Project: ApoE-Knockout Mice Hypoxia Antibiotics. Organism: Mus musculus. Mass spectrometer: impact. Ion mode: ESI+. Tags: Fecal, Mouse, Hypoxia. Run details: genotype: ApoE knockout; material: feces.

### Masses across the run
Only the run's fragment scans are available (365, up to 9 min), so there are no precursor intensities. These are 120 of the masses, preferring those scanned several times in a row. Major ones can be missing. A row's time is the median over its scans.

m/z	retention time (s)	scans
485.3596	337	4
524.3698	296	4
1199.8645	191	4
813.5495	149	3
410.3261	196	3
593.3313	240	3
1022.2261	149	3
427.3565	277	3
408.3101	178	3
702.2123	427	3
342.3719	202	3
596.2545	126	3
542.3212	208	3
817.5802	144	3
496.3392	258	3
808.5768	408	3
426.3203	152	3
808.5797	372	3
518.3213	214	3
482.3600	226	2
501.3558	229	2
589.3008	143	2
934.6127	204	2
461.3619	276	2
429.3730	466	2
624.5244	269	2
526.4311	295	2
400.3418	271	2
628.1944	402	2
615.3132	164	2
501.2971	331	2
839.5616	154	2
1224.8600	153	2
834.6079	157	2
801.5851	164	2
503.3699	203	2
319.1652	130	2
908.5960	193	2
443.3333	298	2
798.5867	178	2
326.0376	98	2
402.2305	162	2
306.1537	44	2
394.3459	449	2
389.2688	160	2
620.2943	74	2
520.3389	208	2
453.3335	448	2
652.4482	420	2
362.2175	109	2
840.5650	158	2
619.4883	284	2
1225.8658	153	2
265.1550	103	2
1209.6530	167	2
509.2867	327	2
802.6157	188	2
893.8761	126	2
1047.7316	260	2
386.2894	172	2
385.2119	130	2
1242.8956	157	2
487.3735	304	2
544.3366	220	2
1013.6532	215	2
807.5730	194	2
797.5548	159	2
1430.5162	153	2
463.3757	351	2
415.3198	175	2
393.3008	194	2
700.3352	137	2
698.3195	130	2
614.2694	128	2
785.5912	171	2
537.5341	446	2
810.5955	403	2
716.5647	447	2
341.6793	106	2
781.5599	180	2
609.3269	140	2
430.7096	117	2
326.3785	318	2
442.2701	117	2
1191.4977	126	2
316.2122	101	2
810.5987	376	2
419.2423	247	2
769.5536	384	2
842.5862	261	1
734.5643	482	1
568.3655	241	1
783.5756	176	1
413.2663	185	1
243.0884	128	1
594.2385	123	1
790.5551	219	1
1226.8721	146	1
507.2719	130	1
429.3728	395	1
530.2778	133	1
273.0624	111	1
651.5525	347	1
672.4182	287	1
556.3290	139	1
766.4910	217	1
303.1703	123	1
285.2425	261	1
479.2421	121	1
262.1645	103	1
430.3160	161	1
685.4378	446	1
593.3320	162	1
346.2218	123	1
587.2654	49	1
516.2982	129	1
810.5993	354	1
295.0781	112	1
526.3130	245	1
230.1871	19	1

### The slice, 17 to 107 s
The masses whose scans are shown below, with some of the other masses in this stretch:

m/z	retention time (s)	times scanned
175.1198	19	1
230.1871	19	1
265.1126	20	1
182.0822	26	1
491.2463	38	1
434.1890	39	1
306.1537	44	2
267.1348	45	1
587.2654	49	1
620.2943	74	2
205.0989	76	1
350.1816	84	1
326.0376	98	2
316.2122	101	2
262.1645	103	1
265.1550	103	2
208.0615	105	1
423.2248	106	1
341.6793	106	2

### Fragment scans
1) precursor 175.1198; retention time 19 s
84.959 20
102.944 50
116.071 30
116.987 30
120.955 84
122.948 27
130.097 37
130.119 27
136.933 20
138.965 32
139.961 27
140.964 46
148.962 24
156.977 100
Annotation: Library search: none. Formula: undetermined. By mass alone: 130.097 C5H12N3O+.

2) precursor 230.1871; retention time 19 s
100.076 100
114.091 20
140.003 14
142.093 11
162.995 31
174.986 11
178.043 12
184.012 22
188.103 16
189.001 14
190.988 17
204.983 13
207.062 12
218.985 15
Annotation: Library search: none. Formula: undetermined. By mass alone: 114.091 C6H12NO+, 100.076 C5H10NO+.

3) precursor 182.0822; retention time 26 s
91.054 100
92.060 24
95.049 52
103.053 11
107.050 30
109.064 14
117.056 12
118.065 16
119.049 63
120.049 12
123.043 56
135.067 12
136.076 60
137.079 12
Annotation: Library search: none. Formula: undetermined. Precursor loses CH2O2 to 136.076, C2H5NO2 to 107.050. By mass alone: 136.076 C8H10NO+, 118.065 C8H8N+, 91.054 C7H7+.

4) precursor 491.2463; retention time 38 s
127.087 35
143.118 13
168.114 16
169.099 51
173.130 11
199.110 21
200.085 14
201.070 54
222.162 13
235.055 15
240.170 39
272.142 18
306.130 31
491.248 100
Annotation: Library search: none. Formula: undetermined.

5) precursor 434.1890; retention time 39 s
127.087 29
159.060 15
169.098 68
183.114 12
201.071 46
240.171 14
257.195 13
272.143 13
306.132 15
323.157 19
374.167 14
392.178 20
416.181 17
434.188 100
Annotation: Ion C17H32N5O4S2+, likely [M+H]+ of C17H31N5O4S2; structure open. Estimated probability 0.83. Likely class: Carboxylic acids and derivatives.

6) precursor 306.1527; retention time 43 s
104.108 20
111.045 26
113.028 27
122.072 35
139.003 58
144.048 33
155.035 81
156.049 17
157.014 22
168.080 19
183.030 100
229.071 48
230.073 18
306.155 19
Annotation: Ion formula probably C13H24NO7+. A better scan would help confirm this.

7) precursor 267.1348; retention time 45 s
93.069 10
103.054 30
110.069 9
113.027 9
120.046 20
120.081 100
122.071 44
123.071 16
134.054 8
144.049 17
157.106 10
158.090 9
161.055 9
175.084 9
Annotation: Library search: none. Formula: undetermined. By mass alone: 122.071 C6H8N3+, 120.081 C8H10N+, 103.054 C8H7+.

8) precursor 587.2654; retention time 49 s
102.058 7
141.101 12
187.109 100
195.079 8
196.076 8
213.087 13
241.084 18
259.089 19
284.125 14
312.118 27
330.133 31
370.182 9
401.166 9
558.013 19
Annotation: Ion C24H39N6O11+, likely [M+H]+ of C24H38N6O11; structure open. A better scan would help confirm this. Estimated probability 0.85.
Possible structures for C24H38N6O11 [M+H]+ (probability): CC(NC(=O)C1CCCN1C(=O)C(C)NC(=O)C(C)NC(=O)C(CCC(=O)O)NC(=O)C(N)CCC(=O)O)C(=O)O (in silico) (16%); something else (84%)

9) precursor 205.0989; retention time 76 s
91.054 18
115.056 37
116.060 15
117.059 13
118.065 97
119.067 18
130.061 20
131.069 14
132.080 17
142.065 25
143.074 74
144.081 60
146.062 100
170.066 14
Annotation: Ion C11H13N2O2+, likely [M+H]+ of C11H12N2O2; structure open.

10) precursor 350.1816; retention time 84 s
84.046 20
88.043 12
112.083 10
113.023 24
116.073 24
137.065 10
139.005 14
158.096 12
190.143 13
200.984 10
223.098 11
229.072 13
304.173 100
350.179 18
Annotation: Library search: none. Formula: undetermined. By mass alone: 113.023 C5H5O3+.

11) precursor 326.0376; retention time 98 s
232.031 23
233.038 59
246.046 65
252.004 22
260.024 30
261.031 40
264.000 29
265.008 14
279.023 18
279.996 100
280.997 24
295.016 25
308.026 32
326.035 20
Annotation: [M+H]+ of C11H11N5O3S2, probably Urothion, CSc1c(C(O)CO)sc2nc3nc(N)[nH]c(=O)c3nc12. Estimated probability 0.73.
Possible structures for C11H11N5O3S2 [M+H]+ (probability): Urothion, CSc1c(C(O)CO)sc2nc3nc(N)[nH]c(=O)c3nc12 (73%); something else (27%)

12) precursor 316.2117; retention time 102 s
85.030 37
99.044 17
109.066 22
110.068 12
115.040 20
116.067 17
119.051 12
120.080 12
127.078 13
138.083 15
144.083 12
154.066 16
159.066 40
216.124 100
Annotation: Ion C16H30NO5+, likely [M+H]+ of C16H29NO5; structure open. Estimated probability 0.76. Likely class: Fatty Acyls.
Possible structures for C16H29NO5 [M+H]+ (probability): COC(=O)CCC(=O)OCCN1C(C)(C)CC(O)CC1(C)C (44%); something else (56%)

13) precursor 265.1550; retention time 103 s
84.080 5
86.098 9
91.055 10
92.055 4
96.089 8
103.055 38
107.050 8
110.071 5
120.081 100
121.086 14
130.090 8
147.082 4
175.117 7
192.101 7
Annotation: Ion C14H21N2O3+, likely [M+H]+ of C14H20N2O3; structure open. Estimated probability 0.79.

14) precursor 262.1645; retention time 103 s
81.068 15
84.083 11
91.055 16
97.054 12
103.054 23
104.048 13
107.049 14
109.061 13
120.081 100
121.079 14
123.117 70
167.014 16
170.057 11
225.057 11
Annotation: Ion formula probably C12H24NO5+. Estimated probability 0.83.

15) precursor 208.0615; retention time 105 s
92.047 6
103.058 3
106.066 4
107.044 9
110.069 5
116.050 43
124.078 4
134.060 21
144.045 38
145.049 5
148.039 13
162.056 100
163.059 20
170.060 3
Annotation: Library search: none. Formula: undetermined. Precursor loses CH2O2 to 162.056, CH2O2 + H2O to 144.045. By mass alone: 116.050 C8H6N+.

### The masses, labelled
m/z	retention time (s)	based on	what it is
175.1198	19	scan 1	unknown
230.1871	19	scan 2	unknown
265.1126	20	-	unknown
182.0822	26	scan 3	unknown
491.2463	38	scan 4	unknown
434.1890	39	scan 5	probably C17H31N5O4S2 [M+H]+
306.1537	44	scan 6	tentatively C13H24NO7+
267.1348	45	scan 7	unknown
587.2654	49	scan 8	probably C24H38N6O11 [M+H]+
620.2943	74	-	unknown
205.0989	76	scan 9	probably C11H12N2O2 [M+H]+
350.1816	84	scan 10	unknown
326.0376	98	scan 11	likely Urothion, C11H11N5O3S2 [M+H]+
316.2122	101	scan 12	probably C16H29NO5 [M+H]+
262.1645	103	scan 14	tentatively C12H24NO5+
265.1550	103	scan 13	probably C14H20N2O3 [M+H]+
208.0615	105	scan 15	unknown
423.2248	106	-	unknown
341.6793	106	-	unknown